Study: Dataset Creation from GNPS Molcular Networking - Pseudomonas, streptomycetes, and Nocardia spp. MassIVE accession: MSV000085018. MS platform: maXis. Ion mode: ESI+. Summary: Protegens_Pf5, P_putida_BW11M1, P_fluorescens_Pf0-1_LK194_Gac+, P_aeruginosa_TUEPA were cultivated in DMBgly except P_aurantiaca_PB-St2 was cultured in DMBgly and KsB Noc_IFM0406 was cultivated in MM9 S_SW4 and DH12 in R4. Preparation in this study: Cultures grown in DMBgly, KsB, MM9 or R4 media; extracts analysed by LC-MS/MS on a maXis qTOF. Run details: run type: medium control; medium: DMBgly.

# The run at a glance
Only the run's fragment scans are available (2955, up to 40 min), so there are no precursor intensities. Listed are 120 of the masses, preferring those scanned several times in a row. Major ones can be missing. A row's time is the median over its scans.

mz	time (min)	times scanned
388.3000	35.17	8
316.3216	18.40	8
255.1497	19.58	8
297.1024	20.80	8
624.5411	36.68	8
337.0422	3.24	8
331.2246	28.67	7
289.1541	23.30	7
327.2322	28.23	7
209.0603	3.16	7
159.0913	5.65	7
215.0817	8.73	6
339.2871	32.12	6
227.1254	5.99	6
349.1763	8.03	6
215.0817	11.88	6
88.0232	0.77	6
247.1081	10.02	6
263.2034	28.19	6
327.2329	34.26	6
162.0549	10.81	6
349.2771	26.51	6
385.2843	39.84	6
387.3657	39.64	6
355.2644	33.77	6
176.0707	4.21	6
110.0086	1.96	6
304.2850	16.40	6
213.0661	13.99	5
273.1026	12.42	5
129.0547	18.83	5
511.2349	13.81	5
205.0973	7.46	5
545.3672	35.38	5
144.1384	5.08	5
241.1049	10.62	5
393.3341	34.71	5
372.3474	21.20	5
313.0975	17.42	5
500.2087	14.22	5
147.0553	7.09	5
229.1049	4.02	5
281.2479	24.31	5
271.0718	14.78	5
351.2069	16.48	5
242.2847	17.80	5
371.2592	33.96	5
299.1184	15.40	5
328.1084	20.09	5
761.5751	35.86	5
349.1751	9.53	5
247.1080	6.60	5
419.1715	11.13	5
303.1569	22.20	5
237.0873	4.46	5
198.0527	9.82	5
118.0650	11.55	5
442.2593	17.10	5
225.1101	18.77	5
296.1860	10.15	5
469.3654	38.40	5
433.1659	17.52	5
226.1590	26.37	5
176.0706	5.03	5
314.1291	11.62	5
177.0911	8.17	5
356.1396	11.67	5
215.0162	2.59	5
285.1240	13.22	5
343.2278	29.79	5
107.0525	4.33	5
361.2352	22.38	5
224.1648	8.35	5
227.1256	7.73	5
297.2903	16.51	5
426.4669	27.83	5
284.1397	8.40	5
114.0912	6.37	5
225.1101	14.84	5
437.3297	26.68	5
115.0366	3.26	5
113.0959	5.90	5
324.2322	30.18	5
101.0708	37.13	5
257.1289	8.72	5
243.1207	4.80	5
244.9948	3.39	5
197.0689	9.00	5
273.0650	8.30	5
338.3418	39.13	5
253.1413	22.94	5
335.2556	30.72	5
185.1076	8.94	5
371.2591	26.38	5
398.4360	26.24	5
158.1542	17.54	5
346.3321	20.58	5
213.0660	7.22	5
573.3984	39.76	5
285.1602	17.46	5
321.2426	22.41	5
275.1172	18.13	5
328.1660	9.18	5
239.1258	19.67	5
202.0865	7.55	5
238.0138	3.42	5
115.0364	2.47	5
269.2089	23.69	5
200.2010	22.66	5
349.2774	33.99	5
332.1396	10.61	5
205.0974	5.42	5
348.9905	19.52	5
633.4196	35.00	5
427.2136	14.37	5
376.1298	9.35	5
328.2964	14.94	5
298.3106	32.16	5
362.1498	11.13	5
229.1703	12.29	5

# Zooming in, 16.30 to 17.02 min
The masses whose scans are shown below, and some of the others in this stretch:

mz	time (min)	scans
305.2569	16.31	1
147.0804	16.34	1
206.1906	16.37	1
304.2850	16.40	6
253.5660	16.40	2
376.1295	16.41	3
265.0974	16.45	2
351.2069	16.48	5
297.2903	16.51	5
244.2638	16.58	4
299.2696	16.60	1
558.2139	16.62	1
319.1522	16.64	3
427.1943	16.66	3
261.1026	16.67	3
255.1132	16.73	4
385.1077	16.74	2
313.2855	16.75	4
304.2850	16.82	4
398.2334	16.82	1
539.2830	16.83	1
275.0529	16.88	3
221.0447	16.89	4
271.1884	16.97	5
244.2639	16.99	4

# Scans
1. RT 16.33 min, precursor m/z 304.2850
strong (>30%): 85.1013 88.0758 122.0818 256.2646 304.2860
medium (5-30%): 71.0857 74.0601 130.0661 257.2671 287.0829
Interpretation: Composition C17H38NO3+; not identified further. (p = 0.93).
Fragment ions: 71.0857 = C5H11+; 74.0601 = C3H8NO+; 85.1013 = C6H13+; 88.0758 = C4H10NO+; 122.0818 = C4H12NO3+; 256.2646 = C16H34NO+ (loss of CH4O2); 304.2860 = C17H38NO3+ (precursor)

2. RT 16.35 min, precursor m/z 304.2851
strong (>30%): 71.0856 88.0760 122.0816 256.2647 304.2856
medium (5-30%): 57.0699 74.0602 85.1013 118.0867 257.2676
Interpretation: Composition C17H38NO3+; not identified further. (p = 0.93).
Fragment ions: 57.0699 = C4H9+; 71.0856 = C5H11+; 74.0602 = C3H8NO+; 85.1013 = C6H13+; 88.0760 = C4H10NO+; 118.0867 = C5H12NO2+; 122.0816 = C4H12NO3+; 256.2647 = C16H34NO+ (loss of CH4O2); 304.2856 = C17H38NO3+ (precursor)
Chance of each structure for C17H37NO3 [M+H]+: N,N-bis(2-hydroxyethyl)tridecan-1-amine oxide, CCCCCCCCCCCCC[N+]([O-])(CCO)CCO 43%; none of these 57%

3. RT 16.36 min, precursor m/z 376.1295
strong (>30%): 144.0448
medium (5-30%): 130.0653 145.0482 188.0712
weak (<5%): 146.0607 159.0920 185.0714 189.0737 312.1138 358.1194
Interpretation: Ion C21H18N3O4+, likely [M+H]+ of C21H17N3O4; structure open. (p = 1.00). Likely class: Carboxylic acids and derivatives.
Fragment ions: 130.0653 = C9H8N+; 144.0448 = C9H6NO+; 146.0607 = C9H8NO+; 159.0920 = C10H11N2+; 188.0712 = C11H10NO2+
Chance of each structure for C21H17N3O4 [M+H]+: O=C(NC(Cc1c[nH]c2ccccc12)C(=O)O)C(=O)c1c[nH]c2ccccc12 48%; none of these 52%

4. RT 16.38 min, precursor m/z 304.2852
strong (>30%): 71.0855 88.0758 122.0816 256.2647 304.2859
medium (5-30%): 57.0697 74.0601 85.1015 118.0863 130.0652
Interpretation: Composition C17H38NO3+; not identified further. (p = 0.93).
Fragment ions: 57.0697 = C4H9+; 71.0855 = C5H11+; 74.0601 = C3H8NO+; 85.1015 = C6H13+; 88.0758 = C4H10NO+; 118.0863 = C5H12NO2+; 122.0816 = C4H12NO3+; 256.2647 = C16H34NO+ (loss of CH4O2); 304.2859 = C17H38NO3+ (precursor)

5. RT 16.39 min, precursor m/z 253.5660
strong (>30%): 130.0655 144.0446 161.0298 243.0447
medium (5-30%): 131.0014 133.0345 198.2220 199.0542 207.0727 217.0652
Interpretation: No confident formula. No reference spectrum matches.

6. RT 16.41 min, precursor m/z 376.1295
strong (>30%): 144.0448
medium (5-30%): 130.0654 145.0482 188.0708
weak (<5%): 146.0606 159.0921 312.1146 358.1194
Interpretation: Ion C21H18N3O4+, likely [M+H]+ of C21H17N3O4; structure open. (p = 1.00).
Fragment ions: 130.0654 = C9H8N+; 144.0448 = C9H6NO+; 159.0921 = C10H11N2+; 188.0708 = C11H10NO2+
Chance of each structure for C21H17N3O4 [M+H]+: O=C(NC(Cc1c[nH]c2ccccc12)C(=O)O)C(=O)c1c[nH]c2ccccc12 48%; none of these 52%

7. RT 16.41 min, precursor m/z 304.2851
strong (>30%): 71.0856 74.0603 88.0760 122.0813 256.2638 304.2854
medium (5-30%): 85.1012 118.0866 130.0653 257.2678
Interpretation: Composition C17H38NO3+; not identified further. (p = 0.93).
Fragment ions: 71.0856 = C5H11+; 74.0603 = C3H8NO+; 85.1012 = C6H13+; 88.0760 = C4H10NO+; 118.0866 = C5H12NO2+; 122.0813 = C4H12NO3+; 256.2638 = C16H34NO+ (loss of CH4O2); 304.2854 = C17H38NO3+ (precursor)

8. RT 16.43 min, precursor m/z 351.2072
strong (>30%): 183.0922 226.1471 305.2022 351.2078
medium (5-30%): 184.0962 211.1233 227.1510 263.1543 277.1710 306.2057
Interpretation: Ion C22H27N2O2+, likely [M+H]+ of C22H26N2O2; structure open. (p = 0.99).
Fragment ions: 183.0922 = C12H11N2+; 211.1233 = C14H15N2+; 226.1471 = C15H18N2+•; 263.1543 = C18H19N2+ (loss of C4H8O2); 277.1710 = C19H21N2+ (loss of C3H6O2); 305.2022 = C21H25N2+ (loss of CH2O2); 351.2078 = C22H27N2O2+ (precursor)

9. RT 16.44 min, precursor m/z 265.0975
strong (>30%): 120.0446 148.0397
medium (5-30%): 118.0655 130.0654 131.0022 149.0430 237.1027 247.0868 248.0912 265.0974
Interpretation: Ion C16H13N2O2+, likely [M+H]+ of C16H12N2O2; structure open. (p = 0.96).
Fragment ions: 118.0655 = C8H8N+; 120.0446 = C7H6NO+; 130.0654 = C9H8N+; 148.0397 = C8H6NO2+; 237.1027 = C15H13N2O+ (loss of CO); 247.0868 = C16H11N2O+ (loss of H2O); 265.0974 = C16H13N2O2+ (precursor)
Chance of each structure for C16H12N2O2 [M+H]+: O=C1Nc2ccccc2C(=O)N2c3ccccc3CC12 45%; 2-hydroxy-2-(1H-indol-3-yl)-1H-indol-3-one, O=C1c2ccccc2NC1(O)c1c[nH]c2ccccc12 4%; none of these 51%

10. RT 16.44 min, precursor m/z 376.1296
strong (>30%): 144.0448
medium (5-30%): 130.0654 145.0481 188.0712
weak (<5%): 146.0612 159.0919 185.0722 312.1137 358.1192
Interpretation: Ion C21H18N3O4+, likely [M+H]+ of C21H17N3O4; structure open. (p = 1.00). Likely class: Carboxylic acids and derivatives.
Fragment ions: 130.0654 = C9H8N+; 144.0448 = C9H6NO+; 159.0919 = C10H11N2+; 188.0712 = C11H10NO2+
Chance of each structure for C21H17N3O4 [M+H]+: O=C(NC(Cc1c[nH]c2ccccc12)C(=O)O)C(=O)c1c[nH]c2ccccc12 48%; none of these 52%

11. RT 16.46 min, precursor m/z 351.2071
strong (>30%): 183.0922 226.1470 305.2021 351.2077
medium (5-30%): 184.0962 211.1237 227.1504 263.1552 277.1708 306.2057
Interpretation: Ion C22H27N2O2+, likely [M+H]+ of C22H26N2O2; structure open. (p = 0.99).
Fragment ions: 183.0922 = C12H11N2+; 211.1237 = C14H15N2+; 226.1470 = C15H18N2+•; 263.1552 = C18H19N2+ (loss of C4H8O2); 277.1708 = C19H21N2+ (loss of C3H6O2); 305.2021 = C21H25N2+ (loss of CH2O2); 351.2077 = C22H27N2O2+ (precursor)

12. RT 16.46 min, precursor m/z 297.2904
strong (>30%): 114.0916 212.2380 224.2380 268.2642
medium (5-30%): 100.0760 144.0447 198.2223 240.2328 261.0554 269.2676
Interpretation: Ion C18H37N2O+, likely [M+H]+ of C18H36N2O; structure open. (p = 0.75).
Fragment ions: 100.0760 = C5H10NO+; 114.0916 = C6H12NO+; 198.2223 = C13H28N+ (loss of C5H9NO); 212.2380 = C14H30N+ (loss of C4H7NO); 224.2380 = C15H30N+ (loss of C3H7NO); 240.2328 = C15H30NO+ (loss of C3H7N); 268.2642 = C17H34NO+ (loss of CH3N)

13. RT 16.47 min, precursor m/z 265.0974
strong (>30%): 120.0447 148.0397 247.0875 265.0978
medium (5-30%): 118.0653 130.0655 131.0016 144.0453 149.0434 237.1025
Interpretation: Ion C16H13N2O2+, likely [M+H]+ of C16H12N2O2; structure open. (p = 0.96).
Fragment ions: 118.0653 = C8H8N+; 120.0447 = C7H6NO+; 130.0655 = C9H8N+; 144.0453 = C9H6NO+; 148.0397 = C8H6NO2+; 237.1025 = C15H13N2O+ (loss of CO); 247.0875 = C16H11N2O+ (loss of H2O); 265.0978 = C16H13N2O2+ (precursor)
Chance of each structure for C16H12N2O2 [M+H]+: O=C1Nc2ccccc2C(=O)N2c3ccccc3CC12 45%; 2-hydroxy-2-(1H-indol-3-yl)-1H-indol-3-one, O=C1c2ccccc2NC1(O)c1c[nH]c2ccccc12 4%; none of these 51%

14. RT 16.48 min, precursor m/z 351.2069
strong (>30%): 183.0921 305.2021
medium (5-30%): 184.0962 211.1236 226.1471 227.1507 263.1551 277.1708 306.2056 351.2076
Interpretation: Ion C22H27N2O2+, likely [M+H]+ of C22H26N2O2; structure open. (p = 0.99).
Fragment ions: 183.0921 = C12H11N2+; 211.1236 = C14H15N2+; 226.1471 = C15H18N2+•; 263.1551 = C18H19N2+ (loss of C4H8O2); 277.1708 = C19H21N2+ (loss of C3H6O2); 305.2021 = C21H25N2+ (loss of CH2O2); 351.2076 = C22H27N2O2+ (precursor)

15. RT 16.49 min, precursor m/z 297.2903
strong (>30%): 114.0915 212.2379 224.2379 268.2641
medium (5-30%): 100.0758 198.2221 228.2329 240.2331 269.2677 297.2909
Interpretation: Ion C18H37N2O+, likely [M+H]+ of C18H36N2O; structure open. (p = 0.76).
Fragment ions: 100.0758 = C5H10NO+; 114.0915 = C6H12NO+; 198.2221 = C13H28N+ (loss of C5H9NO); 212.2379 = C14H30N+ (loss of C4H7NO); 224.2379 = C15H30N+ (loss of C3H7NO); 228.2329 = C14H30NO+ (loss of C4H7N); 240.2331 = C15H30NO+ (loss of C3H7N); 268.2641 = C17H34NO+ (loss of CH3N); 297.2909 = C18H37N2O+ (precursor)

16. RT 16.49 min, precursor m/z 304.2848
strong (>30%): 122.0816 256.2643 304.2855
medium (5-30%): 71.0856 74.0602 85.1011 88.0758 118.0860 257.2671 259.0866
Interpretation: Composition C17H38NO3+; not identified further. (p = 0.93).
Fragment ions: 71.0856 = C5H11+; 74.0602 = C3H8NO+; 85.1011 = C6H13+; 88.0758 = C4H10NO+; 118.0860 = C5H12NO2+; 122.0816 = C4H12NO3+; 256.2643 = C16H34NO+ (loss of CH4O2); 304.2855 = C17H38NO3+ (precursor)

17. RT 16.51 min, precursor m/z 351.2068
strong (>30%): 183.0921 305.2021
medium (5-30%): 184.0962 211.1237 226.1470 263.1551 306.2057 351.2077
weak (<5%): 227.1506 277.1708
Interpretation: Ion C22H27N2O2+, likely [M+H]+ of C22H26N2O2; structure open. (p = 0.99).
Fragment ions: 183.0921 = C12H11N2+; 211.1237 = C14H15N2+; 226.1470 = C15H18N2+•; 263.1551 = C18H19N2+ (loss of C4H8O2); 277.1708 = C19H21N2+ (loss of C3H6O2); 305.2021 = C21H25N2+ (loss of CH2O2); 351.2077 = C22H27N2O2+ (precursor)

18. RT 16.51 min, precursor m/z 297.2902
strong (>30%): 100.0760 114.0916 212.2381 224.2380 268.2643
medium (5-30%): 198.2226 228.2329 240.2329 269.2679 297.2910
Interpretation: Ion C18H37N2O+, likely [M+H]+ of C18H36N2O; structure open. (p = 0.76).
Fragment ions: 100.0760 = C5H10NO+; 114.0916 = C6H12NO+; 198.2226 = C13H28N+ (loss of C5H9NO); 212.2381 = C14H30N+ (loss of C4H7NO); 224.2380 = C15H30N+ (loss of C3H7NO); 228.2329 = C14H30NO+ (loss of C4H7N); 240.2329 = C15H30NO+ (loss of C3H7N); 268.2643 = C17H34NO+ (loss of CH3N); 297.2910 = C18H37N2O+ (precursor)

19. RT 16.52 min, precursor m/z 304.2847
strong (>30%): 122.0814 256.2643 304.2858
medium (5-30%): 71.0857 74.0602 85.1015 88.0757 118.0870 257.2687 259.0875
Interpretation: Composition C17H38NO3+; not identified further. (p = 0.93).
Fragment ions: 71.0857 = C5H11+; 74.0602 = C3H8NO+; 85.1015 = C6H13+; 88.0757 = C4H10NO+; 118.0870 = C5H12NO2+; 122.0814 = C4H12NO3+; 256.2643 = C16H34NO+ (loss of CH4O2); 304.2858 = C17H38NO3+ (precursor)

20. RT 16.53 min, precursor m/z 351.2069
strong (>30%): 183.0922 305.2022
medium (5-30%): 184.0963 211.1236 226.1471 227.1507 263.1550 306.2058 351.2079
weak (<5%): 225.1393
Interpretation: Ion C22H27N2O2+, likely [M+H]+ of C22H26N2O2; structure open. (p = 0.99).
Fragment ions: 183.0922 = C12H11N2+; 211.1236 = C14H15N2+; 225.1393 = C15H17N2+; 226.1471 = C15H18N2+•; 263.1550 = C18H19N2+ (loss of C4H8O2); 305.2022 = C21H25N2+ (loss of CH2O2); 351.2079 = C22H27N2O2+ (precursor)

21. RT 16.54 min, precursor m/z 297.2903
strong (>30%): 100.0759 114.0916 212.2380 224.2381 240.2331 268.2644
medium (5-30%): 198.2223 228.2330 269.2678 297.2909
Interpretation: Ion C18H37N2O+, likely [M+H]+ of C18H36N2O; structure open. (p = 0.76).
Fragment ions: 100.0759 = C5H10NO+; 114.0916 = C6H12NO+; 198.2223 = C13H28N+ (loss of C5H9NO); 212.2380 = C14H30N+ (loss of C4H7NO); 224.2381 = C15H30N+ (loss of C3H7NO); 228.2330 = C14H30NO+ (loss of C4H7N); 240.2331 = C15H30NO+ (loss of C3H7N); 268.2644 = C17H34NO+ (loss of CH3N); 297.2909 = C18H37N2O+ (precursor)

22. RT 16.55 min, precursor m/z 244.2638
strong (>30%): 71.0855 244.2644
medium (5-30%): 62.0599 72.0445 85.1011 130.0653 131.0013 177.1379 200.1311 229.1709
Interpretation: Ion C15H34NO+, likely [M+H]+ of C15H33NO; structure open. (p = 0.72).
Fragment ions: 62.0599 = C2H8NO+; 71.0855 = C5H11+; 85.1011 = C6H13+; 244.2644 = C15H34NO+ (precursor)

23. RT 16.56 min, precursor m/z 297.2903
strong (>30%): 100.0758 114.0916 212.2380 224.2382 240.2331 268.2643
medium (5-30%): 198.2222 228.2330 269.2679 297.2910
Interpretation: Ion C18H37N2O+, likely [M+H]+ of C18H36N2O; structure open. (p = 0.76).
Fragment ions: 100.0758 = C5H10NO+; 114.0916 = C6H12NO+; 198.2222 = C13H28N+ (loss of C5H9NO); 212.2380 = C14H30N+ (loss of C4H7NO); 224.2382 = C15H30N+ (loss of C3H7NO); 228.2330 = C14H30NO+ (loss of C4H7N); 240.2331 = C15H30NO+ (loss of C3H7N); 268.2643 = C17H34NO+ (loss of CH3N); 297.2910 = C18H37N2O+ (precursor)

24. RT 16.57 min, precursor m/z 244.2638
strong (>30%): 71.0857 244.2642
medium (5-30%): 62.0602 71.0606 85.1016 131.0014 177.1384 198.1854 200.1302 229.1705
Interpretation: Ion C15H34NO+, likely [M+H]+ of C15H33NO; structure open. (p = 0.77).
Fragment ions: 62.0602 = C2H8NO+; 71.0857 = C5H11+; 85.1016 = C6H13+; 244.2642 = C15H34NO+ (precursor)

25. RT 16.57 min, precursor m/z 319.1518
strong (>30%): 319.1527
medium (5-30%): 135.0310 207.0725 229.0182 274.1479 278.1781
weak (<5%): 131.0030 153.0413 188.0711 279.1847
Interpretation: No confident formula. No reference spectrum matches.

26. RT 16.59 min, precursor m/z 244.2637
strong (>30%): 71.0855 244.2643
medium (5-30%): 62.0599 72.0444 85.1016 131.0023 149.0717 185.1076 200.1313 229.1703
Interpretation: Composition C15H34NO+; not identified further. (p = 0.97).
Fragment ions: 62.0599 = C2H8NO+; 71.0855 = C5H11+; 85.1016 = C6H13+; 244.2643 = C15H34NO+ (precursor)

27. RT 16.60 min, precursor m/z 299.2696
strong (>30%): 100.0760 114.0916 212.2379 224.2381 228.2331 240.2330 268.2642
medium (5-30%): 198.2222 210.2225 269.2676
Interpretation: Ion C17H35N2O2+, likely [M+H]+ of C17H34N2O2; structure open. (p = 0.81).
Fragment ions: 100.0760 = C5H10NO+; 114.0916 = C6H12NO+; 198.2222 = C13H28N+; 210.2225 = C14H28N+ (loss of C3H7NO2); 212.2379 = C14H30N+ (loss of C3H5NO2); 224.2381 = C15H30N+ (loss of C2H5NO2); 228.2331 = C14H30NO+ (loss of C3H5NO); 240.2330 = C15H30NO+ (loss of C2H5NO)

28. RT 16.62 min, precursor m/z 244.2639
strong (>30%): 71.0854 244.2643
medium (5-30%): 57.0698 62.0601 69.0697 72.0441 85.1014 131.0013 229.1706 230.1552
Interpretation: Ion formula probably C15H34NO+. (p = 0.85).
Fragment ions: 57.0698 = C4H9+; 62.0601 = C2H8NO+; 69.0697 = C5H9+; 71.0854 = C5H11+; 85.1014 = C6H13+; 244.2643 = C15H34NO+ (precursor)
Chance of each structure for C15H33NO [M+H]+: 2-(tridecan-2-ylamino)ethanol, CCCCCCCCCCCC(C)NCCO 10%; 2-(ethylamino)tridecan-1-ol, CCCCCCCCCCCC(CO)NCC 3%; none of these 87%

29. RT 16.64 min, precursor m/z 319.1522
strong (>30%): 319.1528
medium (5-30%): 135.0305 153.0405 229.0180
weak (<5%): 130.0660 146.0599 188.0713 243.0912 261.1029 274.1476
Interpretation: By mass alone: 135.0305 C5H3N4O+, 130.0660 C9H8N+. Possible markers: 130.0660 (indole methylene). No confident formula. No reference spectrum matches.

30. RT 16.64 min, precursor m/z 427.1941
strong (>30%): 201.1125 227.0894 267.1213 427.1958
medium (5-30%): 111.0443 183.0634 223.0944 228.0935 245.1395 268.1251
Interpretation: Ion C19H32NaO9+, likely [M+Na]+ of C19H32O9; structure open. (p = 0.94).
Fragment ions: 111.0443 = C6H7O2+; 183.0634 = C7H12NaO4+; 201.1125 = C10H17O4+; 223.0944 = C10H16NaO4+; 227.0894 = C9H16NaO5+; 245.1395 = C12H21O5+; 267.1213 = C12H20NaO5+; 427.1958 = C19H32NaO9+ (precursor)

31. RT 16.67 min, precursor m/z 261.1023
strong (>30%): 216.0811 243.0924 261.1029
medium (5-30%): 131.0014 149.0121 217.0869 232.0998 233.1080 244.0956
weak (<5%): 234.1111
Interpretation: Ion C17H13N2O+, likely [M+H]+ of C17H12N2O; structure open. (p = 0.98).
Fragment ions: 216.0811 = C16H10N+ (loss of CH3NO); 232.0998 = C16H12N2+•; 233.1080 = C16H13N2+ (loss of CO); 243.0924 = C17H11N2+ (loss of H2O); 261.1029 = C17H13N2O+ (precursor)

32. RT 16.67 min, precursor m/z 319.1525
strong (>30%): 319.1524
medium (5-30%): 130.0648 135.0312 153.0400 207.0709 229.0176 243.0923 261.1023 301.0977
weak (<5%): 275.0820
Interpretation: By mass alone: 130.0648 C9H8N+. Possible markers: 130.0648 (indole methylene). No confident formula. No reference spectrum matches.

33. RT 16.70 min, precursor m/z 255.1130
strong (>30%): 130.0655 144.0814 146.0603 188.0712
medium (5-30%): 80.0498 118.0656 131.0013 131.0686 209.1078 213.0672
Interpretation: [M+H]+ of C15H14N2O2; best candidate, uncertain: 3-(1H-indol-3-yl)-2-pyrrol-1-ylpropanoic acid, O=C(O)C(Cc1c[nH]c2ccccc12)n1cccc1. (p = 0.54).
Fragment ions: 80.0498 = C5H6N+; 118.0656 = C8H8N+; 130.0655 = C9H8N+; 144.0814 = C10H10N+; 146.0603 = C9H8NO+; 188.0712 = C11H10NO2+ (loss of C4H5N); 209.1078 = C14H13N2+ (loss of CH2O2); 213.0672 = C12H9N2O2+ (loss of C3H6)
Chance of each structure for C15H14N2O2 [M+H]+: 3-(1H-indol-3-yl)-2-pyrrol-1-ylpropanoic acid, O=C(O)C(Cc1c[nH]c2ccccc12)n1cccc1 54%; none of these 46%

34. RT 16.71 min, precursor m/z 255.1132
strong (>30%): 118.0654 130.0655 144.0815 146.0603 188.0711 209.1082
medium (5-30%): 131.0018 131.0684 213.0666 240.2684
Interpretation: [M+H]+ of C15H14N2O2; best candidate, uncertain: 3-(1H-indol-3-yl)-2-pyrrol-1-ylpropanoic acid, O=C(O)C(Cc1c[nH]c2ccccc12)n1cccc1. (p = 0.54).
Fragment ions: 118.0654 = C8H8N+; 130.0655 = C9H8N+; 144.0815 = C10H10N+; 146.0603 = C9H8NO+; 188.0711 = C11H10NO2+ (loss of C4H5N); 209.1082 = C14H13N2+ (loss of CH2O2); 213.0666 = C12H9N2O2+ (loss of C3H6)
Chance of each structure for C15H14N2O2 [M+H]+: 3-(1H-indol-3-yl)-2-pyrrol-1-ylpropanoic acid, O=C(O)C(Cc1c[nH]c2ccccc12)n1cccc1 54%; none of these 46%

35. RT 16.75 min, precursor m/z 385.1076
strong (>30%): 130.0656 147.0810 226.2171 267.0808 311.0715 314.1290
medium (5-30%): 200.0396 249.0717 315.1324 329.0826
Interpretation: By mass alone: 130.0656 C9H8N+. Possible markers: 130.0656 (indole methylene). No confident formula. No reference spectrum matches.

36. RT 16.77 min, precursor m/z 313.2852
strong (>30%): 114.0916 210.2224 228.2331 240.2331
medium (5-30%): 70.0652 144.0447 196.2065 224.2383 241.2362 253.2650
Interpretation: Level 4: C18H36N2O2 | [M+H]+.
Fragment ions: 70.0652 = C4H8N+; 114.0916 = C6H12NO+; 196.2065 = C13H26N+; 210.2224 = C14H28N+; 224.2383 = C15H30N+ (loss of C3H7NO2); 228.2331 = C14H30NO+ (loss of C4H7NO); 240.2331 = C15H30NO+ (loss of C3H7NO); 253.2650 = C16H33N2+ (loss of C2H4O2)

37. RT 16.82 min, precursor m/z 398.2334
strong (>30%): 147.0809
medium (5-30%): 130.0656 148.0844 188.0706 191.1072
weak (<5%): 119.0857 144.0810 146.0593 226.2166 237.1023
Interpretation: Ion formula probably C24H32NO4+. (p = 0.69).
Fragment ions: 130.0656 = C9H8N+; 147.0809 = C10H11O+; 188.0706 = C11H10NO2+; 191.1072 = C12H15O2+

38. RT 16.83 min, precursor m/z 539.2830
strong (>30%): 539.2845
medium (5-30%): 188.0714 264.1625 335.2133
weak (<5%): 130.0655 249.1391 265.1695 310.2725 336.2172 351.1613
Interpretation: By mass alone: 130.0655 C9H8N+. No confident formula. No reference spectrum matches.

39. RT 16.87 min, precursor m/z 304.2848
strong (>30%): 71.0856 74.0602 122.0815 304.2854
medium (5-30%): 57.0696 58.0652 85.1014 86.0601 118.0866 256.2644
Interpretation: Composition C17H38NO3+; not identified further. (p = 0.96).
Fragment ions: 57.0696 = C4H9+; 58.0652 = C3H8N+; 71.0856 = C5H11+; 74.0602 = C3H8NO+; 85.1014 = C6H13+; 86.0601 = C4H8NO+; 118.0866 = C5H12NO2+; 122.0815 = C4H12NO3+; 256.2644 = C16H34NO+ (loss of CH4O2); 304.2854 = C17H38NO3+ (precursor)

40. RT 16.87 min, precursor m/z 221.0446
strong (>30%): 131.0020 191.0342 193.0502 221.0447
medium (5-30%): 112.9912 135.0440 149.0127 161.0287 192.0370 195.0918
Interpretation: Composition C11H9O5+; not identified further. (p = 0.98).
Fragment ions: 135.0440 = C8H7O2+ (loss of C3H2O3); 191.0342 = C10H7O4+ (loss of CH2O); 193.0502 = C10H9O4+ (loss of CO); 221.0447 = C11H9O5+ (precursor)

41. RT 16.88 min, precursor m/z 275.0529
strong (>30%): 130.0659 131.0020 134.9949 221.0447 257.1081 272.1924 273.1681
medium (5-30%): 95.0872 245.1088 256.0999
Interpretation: No confident formula. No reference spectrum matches.

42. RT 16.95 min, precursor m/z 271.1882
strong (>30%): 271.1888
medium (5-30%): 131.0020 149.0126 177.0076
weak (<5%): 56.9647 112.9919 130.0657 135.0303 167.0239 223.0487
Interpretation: No confident formula. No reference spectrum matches.

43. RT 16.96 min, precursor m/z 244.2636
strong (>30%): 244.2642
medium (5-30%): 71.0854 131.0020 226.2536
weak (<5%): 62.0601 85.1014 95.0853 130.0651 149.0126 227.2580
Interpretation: Ion C15H34NO+, likely [M+H]+ of C15H33NO; structure open. (p = 0.95).
Fragment ions: 62.0601 = C2H8NO+; 71.0854 = C5H11+; 85.1014 = C6H13+; 95.0853 = C7H11+; 226.2536 = C15H32N+ (loss of H2O); 244.2642 = C15H34NO+ (precursor)

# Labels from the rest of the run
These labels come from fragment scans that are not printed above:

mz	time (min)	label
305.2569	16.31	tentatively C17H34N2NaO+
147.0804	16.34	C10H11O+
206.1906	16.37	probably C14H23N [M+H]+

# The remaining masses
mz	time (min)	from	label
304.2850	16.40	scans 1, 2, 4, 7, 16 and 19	C17H38NO3+
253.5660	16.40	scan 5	unassigned
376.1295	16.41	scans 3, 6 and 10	probably C21H17N3O4 [M+H]+
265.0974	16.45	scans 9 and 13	probably C16H12N2O2 [M+H]+
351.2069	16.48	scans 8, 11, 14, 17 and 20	probably C22H26N2O2 [M+H]+
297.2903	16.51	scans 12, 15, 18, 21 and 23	probably C18H36N2O [M+H]+
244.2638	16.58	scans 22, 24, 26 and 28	probably C15H33NO [M+H]+
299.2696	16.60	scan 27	probably C17H34N2O2 [M+H]+
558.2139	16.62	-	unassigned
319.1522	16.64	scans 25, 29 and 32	unassigned
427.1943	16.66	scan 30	probably C19H32O9 [M+Na]+
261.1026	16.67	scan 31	probably C17H12N2O [M+H]+
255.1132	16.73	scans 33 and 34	tentatively 3-(1H-indol-3-yl)-2-pyrrol-1-ylpropanoic acid, C15H14N2O2 [M+H]+
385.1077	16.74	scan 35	unassigned
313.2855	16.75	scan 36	probably C18H36N2O2 [M+H]+
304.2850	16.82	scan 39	C17H38NO3+
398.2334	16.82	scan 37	tentatively C24H32NO4+
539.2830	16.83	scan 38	unassigned
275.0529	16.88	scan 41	unassigned
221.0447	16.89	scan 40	C11H9O5+
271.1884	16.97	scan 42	unassigned
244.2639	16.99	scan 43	probably C15H33NO [M+H]+